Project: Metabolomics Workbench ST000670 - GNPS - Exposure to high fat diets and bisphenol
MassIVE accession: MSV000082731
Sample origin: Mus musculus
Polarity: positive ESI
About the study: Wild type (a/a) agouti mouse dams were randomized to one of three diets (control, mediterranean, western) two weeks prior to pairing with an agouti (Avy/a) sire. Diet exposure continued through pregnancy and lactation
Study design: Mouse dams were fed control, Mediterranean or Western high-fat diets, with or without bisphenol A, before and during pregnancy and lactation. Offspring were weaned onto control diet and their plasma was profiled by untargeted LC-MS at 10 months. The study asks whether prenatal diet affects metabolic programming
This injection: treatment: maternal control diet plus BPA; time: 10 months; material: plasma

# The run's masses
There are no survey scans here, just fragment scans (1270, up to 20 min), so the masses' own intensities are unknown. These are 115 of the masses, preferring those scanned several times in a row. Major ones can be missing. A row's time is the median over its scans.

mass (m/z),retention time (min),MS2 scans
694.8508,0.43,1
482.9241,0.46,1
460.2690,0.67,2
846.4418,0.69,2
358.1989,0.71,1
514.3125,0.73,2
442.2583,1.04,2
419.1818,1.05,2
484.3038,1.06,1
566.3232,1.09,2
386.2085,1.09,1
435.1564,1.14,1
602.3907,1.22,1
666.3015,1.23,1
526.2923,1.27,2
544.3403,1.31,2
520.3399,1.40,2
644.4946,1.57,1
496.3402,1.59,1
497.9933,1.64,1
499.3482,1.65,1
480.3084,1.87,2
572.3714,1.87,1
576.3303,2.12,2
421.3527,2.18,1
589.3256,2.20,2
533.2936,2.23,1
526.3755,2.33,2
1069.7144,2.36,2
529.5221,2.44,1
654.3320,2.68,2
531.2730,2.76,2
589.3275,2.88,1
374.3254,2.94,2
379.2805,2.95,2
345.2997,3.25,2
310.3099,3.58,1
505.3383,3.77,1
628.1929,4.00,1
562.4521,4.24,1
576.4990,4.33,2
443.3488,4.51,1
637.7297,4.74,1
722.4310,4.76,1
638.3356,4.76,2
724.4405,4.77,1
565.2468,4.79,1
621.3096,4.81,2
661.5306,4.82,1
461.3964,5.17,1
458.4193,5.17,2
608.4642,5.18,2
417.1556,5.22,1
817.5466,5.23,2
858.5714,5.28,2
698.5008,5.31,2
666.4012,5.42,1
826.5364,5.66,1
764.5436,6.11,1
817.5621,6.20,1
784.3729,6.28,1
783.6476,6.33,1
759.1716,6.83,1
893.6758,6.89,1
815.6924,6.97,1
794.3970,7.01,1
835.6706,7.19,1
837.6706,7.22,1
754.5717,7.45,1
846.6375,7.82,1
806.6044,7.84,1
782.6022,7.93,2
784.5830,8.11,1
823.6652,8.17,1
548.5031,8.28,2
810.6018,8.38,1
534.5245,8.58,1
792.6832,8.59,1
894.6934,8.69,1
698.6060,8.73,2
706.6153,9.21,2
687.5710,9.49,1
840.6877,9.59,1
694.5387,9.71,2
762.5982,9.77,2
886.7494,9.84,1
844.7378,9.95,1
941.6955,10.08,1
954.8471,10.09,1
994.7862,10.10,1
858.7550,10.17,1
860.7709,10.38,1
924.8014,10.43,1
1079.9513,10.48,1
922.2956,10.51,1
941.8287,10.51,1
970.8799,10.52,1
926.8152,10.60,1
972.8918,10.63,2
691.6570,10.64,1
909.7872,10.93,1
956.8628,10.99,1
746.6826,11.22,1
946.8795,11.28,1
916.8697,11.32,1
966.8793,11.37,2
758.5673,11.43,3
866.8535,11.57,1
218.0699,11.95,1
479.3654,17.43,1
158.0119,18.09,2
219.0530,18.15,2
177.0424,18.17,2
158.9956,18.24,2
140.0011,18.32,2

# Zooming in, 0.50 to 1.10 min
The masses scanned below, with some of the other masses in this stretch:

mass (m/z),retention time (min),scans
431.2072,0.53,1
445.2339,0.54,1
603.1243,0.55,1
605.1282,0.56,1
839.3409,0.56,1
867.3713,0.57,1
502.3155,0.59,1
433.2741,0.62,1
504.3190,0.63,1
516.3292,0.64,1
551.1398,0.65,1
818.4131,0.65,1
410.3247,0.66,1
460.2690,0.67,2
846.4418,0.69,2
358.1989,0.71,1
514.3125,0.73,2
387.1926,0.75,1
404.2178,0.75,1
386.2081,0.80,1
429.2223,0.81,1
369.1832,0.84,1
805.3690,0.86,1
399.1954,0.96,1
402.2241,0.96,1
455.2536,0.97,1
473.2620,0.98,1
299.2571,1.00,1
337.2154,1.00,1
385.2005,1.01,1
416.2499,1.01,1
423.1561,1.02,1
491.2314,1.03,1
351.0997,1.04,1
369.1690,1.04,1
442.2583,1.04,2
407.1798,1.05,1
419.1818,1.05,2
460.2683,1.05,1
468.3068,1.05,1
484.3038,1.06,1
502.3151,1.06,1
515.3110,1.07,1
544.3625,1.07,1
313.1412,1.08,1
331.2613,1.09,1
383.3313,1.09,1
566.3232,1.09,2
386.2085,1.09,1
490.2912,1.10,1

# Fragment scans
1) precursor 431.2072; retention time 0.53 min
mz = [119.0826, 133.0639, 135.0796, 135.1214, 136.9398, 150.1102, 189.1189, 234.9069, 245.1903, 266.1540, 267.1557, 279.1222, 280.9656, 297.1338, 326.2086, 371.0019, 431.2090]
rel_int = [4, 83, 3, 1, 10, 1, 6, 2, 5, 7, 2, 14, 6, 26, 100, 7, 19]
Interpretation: Ion C24H31O7+, likely [M+H]+ of C24H30O7; structure open. This scan alone may not settle the call.
Peak assignments:
133.0639: C9H9O+
245.1903: C17H25O+ (C7H6O6 lost)
279.1222: C15H19O5+ (C9H12O2 lost)
297.1338: C15H21O6+ (C9H10O lost)
431.2090: C24H31O7+ precursor

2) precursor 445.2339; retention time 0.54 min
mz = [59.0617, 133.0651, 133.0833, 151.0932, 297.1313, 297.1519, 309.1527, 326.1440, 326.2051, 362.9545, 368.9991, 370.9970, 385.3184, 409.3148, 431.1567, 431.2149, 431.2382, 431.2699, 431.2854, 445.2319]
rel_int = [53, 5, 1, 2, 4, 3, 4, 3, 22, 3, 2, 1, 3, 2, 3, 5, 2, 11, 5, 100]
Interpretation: Composition C24H33N2O6+; not identified further. This ion alone may not settle the call.

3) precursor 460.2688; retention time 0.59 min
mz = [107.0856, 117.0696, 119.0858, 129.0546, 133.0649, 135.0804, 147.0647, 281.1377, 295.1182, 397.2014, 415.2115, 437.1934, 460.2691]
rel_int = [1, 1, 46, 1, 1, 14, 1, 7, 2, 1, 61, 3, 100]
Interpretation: Ion formula probably C26H38NO6+.
Peak assignments:
119.0858: C9H11+
135.0804: C9H11O+
281.1377: C15H21O5+ (C11H17NO lost)
415.2115: C24H31O6+ (C2H7N lost)
460.2691: C26H38NO6+ precursor

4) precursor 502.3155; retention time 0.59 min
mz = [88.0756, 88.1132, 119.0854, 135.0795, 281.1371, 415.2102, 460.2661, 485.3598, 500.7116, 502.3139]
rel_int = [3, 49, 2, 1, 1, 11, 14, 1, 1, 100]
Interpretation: Mass differences fit C3H6 to 460.2661. Fragments with one fitting formula: 88.0756 C4H10NO+.

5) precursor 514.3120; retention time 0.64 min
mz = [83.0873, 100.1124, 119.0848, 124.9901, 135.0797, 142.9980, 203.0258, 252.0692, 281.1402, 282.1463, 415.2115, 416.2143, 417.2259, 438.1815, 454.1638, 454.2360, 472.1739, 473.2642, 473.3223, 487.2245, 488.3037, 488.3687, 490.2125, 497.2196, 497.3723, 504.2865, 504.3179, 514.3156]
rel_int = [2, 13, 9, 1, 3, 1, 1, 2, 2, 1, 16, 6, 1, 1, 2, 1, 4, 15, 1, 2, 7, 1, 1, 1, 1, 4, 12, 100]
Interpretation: Fragments with one fitting formula: 119.0848 C9H11+, 100.1124 C6H14N+.

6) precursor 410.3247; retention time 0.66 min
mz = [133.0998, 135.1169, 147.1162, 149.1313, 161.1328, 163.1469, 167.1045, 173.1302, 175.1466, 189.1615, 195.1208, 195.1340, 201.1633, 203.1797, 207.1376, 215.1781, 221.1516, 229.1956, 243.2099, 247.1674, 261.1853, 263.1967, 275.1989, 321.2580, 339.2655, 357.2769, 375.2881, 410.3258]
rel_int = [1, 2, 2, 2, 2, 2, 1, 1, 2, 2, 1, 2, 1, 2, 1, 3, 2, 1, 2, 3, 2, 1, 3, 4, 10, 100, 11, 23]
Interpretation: [M+NH4]+ of C24H40O4: ChenoDeoxyCholic acid, CC(CCC(=O)O)C1CCC2C3C(O)CC4CC(O)CCC4(C)C3CCC12C, or an isomer much like it. Likely class: Steroids and steroid derivatives.
Peak assignments:
339.2655: C24H35O+
357.2769: C24H37O2+ (2 H2O + NH3 lost)
375.2881: C24H39O3+ (H2O + NH3 lost)
410.3258: C24H44NO4+ precursor

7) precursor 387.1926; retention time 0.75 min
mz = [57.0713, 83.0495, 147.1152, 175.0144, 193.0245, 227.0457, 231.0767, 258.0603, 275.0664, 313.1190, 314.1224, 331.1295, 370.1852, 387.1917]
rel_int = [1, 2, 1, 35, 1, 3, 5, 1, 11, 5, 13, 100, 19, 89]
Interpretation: Mass differences fit C4H8 to 331.1295. Tentative formulas, best first: C21H27N2O5+ 0.16. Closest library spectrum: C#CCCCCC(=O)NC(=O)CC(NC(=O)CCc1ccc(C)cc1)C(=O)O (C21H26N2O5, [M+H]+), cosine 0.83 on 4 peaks; too weak to name it.

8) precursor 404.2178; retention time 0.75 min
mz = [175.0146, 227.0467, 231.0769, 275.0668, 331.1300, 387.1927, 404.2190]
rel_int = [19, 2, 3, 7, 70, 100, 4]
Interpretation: Reads as metal adduct ion.

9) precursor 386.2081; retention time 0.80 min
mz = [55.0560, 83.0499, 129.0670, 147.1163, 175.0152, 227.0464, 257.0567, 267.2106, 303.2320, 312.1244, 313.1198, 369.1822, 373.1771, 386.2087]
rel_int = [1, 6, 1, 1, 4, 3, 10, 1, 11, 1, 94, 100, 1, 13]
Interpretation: Ion formula probably C19H33NO5P+.
Peak assignments:
83.0499: C5H7O+
175.0152: C6H8O4P+
257.0567: C11H14O5P+ (C8H19N lost)
313.1198: C15H22O5P+ (C4H11N lost)
369.1822: C19H30O5P+ (NH3 lost)
386.2087: C19H33NO5P+ precursor

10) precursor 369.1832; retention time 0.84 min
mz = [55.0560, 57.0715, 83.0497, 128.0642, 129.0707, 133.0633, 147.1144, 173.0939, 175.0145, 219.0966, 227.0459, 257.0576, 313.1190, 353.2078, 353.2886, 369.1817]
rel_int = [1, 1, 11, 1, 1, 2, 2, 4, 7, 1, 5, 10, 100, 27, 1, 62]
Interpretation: Ion formula probably C21H25N2O4+.
Peak assignments:
83.0497: C5H7O+
227.0459: C12H7N2O3+ (C9H18O lost)
313.1190: C17H17N2O4+ (C4H8 lost)
369.1817: C21H25N2O4+ precursor

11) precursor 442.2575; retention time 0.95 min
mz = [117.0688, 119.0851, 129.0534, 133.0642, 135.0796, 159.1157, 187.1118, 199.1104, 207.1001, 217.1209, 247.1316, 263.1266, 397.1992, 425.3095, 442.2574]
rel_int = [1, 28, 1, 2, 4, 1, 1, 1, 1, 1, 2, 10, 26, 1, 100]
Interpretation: Ion formula probably C26H36NO5+.
Peak assignments:
119.0851: C9H11+
133.0642: C9H9O+
135.0796: C9H11O+
159.1157: C12H15+
199.1104: C14H15O+
207.1001: C12H15O3+
217.1209: C14H17O2+
247.1316: C15H19O3+ (C11H17NO2 lost)
263.1266: C15H19O4+ (C11H17NO lost)
397.1992: C24H29O5+ (C2H7N lost)
442.2574: C26H36NO5+ precursor

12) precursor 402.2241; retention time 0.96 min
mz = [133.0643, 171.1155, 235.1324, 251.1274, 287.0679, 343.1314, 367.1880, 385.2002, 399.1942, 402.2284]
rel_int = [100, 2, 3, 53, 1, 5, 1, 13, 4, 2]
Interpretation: Ion formula probably C23H32NO5+.
Peak assignments:
133.0643: C9H9O+
251.1274: C14H19O4+ (C9H13NO lost)
385.2002: C23H29O5+ (NH3 lost)
402.2284: C23H32NO5+ precursor

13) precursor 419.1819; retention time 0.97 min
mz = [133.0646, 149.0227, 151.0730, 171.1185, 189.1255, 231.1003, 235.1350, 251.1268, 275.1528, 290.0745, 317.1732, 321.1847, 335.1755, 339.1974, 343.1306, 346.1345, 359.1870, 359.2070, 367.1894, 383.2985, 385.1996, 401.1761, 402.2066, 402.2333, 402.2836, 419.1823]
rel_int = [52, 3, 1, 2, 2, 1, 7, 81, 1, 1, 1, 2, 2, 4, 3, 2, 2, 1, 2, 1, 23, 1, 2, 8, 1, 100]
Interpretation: Ion C24H28NaO5+, likely [M+Na]+ of C24H28O5; structure open. This ion alone may not settle the call.
Peak assignments:
133.0646: C9H9O+
419.1823: C24H28NaO5+ precursor

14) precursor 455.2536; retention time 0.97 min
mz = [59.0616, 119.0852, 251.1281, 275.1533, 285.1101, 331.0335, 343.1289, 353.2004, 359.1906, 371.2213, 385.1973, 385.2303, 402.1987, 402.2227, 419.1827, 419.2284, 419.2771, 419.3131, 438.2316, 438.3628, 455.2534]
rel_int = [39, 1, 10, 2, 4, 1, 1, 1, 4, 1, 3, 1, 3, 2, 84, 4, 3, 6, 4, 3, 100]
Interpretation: Ion formula probably C26H35N2O5+. This ion alone may not settle the call.

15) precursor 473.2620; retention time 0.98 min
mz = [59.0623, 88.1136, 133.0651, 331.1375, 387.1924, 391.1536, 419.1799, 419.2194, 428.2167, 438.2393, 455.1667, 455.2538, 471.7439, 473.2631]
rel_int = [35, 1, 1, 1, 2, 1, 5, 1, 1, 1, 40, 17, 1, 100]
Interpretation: Ion formula probably C22H43NaO7P+. This ion alone may not settle the call.

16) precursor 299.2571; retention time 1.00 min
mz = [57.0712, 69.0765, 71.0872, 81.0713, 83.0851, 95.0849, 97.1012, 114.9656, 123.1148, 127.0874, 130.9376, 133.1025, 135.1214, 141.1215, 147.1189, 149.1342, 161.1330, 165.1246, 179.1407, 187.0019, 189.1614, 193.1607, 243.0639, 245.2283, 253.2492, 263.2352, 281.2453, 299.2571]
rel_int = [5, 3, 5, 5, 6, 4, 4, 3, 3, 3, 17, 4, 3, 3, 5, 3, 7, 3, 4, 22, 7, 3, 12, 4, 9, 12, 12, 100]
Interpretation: Composition C18H35O3+; not identified further.

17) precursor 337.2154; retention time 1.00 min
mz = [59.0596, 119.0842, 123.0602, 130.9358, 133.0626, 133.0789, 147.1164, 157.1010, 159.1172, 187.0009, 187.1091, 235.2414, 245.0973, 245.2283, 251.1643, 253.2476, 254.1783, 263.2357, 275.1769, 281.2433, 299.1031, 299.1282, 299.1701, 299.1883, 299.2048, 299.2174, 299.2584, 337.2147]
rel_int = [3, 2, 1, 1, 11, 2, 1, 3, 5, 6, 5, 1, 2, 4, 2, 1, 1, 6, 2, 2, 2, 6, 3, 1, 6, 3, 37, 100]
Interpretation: Fragments with one fitting formula: 159.1172 C12H15+, 157.1010 C12H13+, 59.0596 C2H7N2+.

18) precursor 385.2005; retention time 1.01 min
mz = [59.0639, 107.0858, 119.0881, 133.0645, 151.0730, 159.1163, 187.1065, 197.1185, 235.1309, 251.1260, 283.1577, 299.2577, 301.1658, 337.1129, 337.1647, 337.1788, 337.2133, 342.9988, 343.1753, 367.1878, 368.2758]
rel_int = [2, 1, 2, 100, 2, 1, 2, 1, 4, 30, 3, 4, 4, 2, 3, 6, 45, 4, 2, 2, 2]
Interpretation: Ion C23H29O5+, likely [M+H]+ of C23H28O5; structure open.
Peak assignments:
133.0645: C9H9O+
235.1309: C14H19O3+ (C9H10O2 lost)
251.1260: C14H19O4+ (C9H10O lost)
337.1788: C22H25O3+ (CH4O2 lost)

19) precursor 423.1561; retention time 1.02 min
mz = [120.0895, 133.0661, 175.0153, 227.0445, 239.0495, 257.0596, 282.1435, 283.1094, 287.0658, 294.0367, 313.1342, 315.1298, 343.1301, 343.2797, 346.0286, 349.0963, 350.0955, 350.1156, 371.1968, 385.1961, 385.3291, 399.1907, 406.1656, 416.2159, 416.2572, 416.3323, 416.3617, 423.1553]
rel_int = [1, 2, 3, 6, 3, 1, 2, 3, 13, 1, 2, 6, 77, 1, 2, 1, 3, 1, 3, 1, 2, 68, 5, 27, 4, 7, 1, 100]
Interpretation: Elutes with scan 18, and together they fit one molecule, C23H28O5, as [M+H]+ there and [M+K]+ here. The ion is then C23H28KO5+.

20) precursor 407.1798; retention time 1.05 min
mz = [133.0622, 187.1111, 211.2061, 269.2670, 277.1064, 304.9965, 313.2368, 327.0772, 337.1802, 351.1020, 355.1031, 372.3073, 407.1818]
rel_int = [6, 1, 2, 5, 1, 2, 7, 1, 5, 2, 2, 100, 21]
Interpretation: Appears at about the same time as scan 18, and the two masses fit one molecule, C23H28O5, as [M+H]+ there and [M+Na]+ here. The ion is then C23H28NaO5+.

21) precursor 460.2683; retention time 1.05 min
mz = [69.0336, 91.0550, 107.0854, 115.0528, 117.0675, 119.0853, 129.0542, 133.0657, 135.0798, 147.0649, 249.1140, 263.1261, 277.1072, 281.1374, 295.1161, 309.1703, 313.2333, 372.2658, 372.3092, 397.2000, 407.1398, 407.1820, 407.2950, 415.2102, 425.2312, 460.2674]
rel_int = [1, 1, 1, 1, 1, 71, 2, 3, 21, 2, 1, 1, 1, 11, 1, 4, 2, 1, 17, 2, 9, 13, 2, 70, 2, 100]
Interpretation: Ion formula probably C26H38NO6+.
Peak assignments:
119.0853: C9H11+
133.0657: C9H9O+
135.0798: C9H11O+
281.1374: C15H21O5+ (C11H17NO lost)
309.1703: C17H25O5+ (C9H13NO lost)
415.2102: C24H31O6+ (C2H7N lost)
460.2674: C26H38NO6+ precursor

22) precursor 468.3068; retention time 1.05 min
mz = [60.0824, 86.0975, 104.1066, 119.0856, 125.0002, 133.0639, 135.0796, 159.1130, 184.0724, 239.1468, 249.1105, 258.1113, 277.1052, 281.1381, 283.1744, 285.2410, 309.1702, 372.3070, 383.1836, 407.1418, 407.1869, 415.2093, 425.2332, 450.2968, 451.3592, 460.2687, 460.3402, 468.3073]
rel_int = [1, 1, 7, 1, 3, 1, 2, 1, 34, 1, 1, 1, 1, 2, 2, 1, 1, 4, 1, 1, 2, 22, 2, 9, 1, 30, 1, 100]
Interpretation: Level 3: LPC 14:0 | C22H46NO7P | [M+H]+.
Peak assignments:
104.1066: C5H14NO+
119.0856: C9H11+
125.0002: C2H6O4P+
135.0796: C9H11O+
184.0724: C5H15NO4P+
285.2410: C17H33O3+ (C5H14NO4P lost)
450.2968: C22H45NO6P+ (H2O lost)
468.3073: C22H47NO7P+ precursor

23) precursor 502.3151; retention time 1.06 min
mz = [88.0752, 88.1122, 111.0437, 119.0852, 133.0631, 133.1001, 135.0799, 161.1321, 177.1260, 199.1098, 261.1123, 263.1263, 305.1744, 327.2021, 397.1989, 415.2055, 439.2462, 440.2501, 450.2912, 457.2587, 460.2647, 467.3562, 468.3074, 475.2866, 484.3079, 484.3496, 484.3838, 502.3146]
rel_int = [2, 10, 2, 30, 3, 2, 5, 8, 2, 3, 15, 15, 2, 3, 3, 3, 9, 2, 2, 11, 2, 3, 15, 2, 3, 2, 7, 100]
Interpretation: Mass differences fit C2H7N to 457.2587. Tentative formulas, best first: C29H44NO6+ 0.65; C22H49NO9P+ 0.31. If C29H44NO6+: fragments: 484.3079 C29H42NO5+, 457.2587 C27H37O6+, 439.2462 C27H35O5+, 305.1744 C18H25O4+, 263.1263 C15H19O4+, 261.1123 C15H17O4+, 177.1260 C12H17O+, 161.1321 C12H17+, 135.0799 C9H11O+, 133.1001 C10H13+, 119.0852 C9H11+, 111.0437 C6H7O2+, 88.1122 C5H14N+, 88.0752 C4H10NO+.

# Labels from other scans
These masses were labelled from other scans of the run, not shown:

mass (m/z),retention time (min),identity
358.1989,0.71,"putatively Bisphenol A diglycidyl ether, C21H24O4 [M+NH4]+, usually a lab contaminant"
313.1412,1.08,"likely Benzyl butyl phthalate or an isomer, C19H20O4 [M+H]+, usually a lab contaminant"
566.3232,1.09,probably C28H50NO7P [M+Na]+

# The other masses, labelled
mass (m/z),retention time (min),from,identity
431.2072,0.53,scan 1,probably C24H30O7 [M+H]+
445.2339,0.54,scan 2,probably C24H33N2O6+
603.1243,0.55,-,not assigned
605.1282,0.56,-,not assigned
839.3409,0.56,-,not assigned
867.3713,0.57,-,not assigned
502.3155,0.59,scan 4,not assigned
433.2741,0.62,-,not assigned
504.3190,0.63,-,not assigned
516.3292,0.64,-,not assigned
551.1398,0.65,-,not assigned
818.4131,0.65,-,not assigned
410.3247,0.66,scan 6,"ChenoDeoxyCholic acid or an isomer, C24H40O4 [M+NH4]+"
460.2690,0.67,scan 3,tentatively C26H38NO6+
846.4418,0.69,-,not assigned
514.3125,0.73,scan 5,not assigned
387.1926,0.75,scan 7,not assigned
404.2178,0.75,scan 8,probably a metal adduct ion
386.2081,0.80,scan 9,tentatively C19H33NO5P+
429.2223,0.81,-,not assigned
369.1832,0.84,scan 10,tentatively C21H25N2O4+
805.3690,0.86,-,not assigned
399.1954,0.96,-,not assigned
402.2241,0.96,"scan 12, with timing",probably [M+NH4]+ of the molecule that gives 385.2005 (C23H28O5)
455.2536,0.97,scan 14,tentatively C26H35N2O5+
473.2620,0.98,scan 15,tentatively C22H43NaO7P+
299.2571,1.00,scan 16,probably C18H35O3+
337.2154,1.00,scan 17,not assigned
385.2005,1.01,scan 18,probably C23H28O5 [M+H]+
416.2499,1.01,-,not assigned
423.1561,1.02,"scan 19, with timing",probably [M+K]+ of the molecule that gives 385.2005 (C23H28O5)
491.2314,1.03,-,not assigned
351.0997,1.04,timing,"probably [M+K]+ of the molecule that gives 313.1412 (likely Benzyl butyl phthalate or an isomer), usually a lab contaminant"
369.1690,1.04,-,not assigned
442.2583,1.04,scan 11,tentatively C26H36NO5+
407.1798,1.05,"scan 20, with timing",probably [M+Na]+ of the molecule that gives 385.2005 (C23H28O5)
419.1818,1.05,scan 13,probably C24H28O5 [M+Na]+
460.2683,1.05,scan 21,tentatively C26H38NO6+
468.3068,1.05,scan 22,"LPC 14:0, C22H46NO7P [M+H]+"
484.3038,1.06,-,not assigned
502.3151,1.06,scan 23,not assigned
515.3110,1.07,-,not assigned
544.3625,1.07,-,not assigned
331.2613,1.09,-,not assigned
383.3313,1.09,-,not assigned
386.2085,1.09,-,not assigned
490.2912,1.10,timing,probably [M+Na]+ of the molecule that gives 468.3068 (LPC 14:0)

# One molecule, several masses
- At 1.01 min, 4 masses probably come from one molecule, C23H28O5: 385.2005 [M+H]+, 407.1798 [M+Na]+, 402.2241 [M+NH4]+ and 423.1561 [M+K]+.
- At 1.05 min, 2 masses probably come from one molecule, LPC 14:0 (C22H46NO7P): 468.3068 [M+H]+ and 490.2912 [M+Na]+.
- At 1.08 min, 2 masses probably come from one molecule, likely Benzyl butyl phthalate or an isomer (C19H20O4), usually a lab contaminant: 313.1412 [M+H]+ and 351.0997 [M+K]+.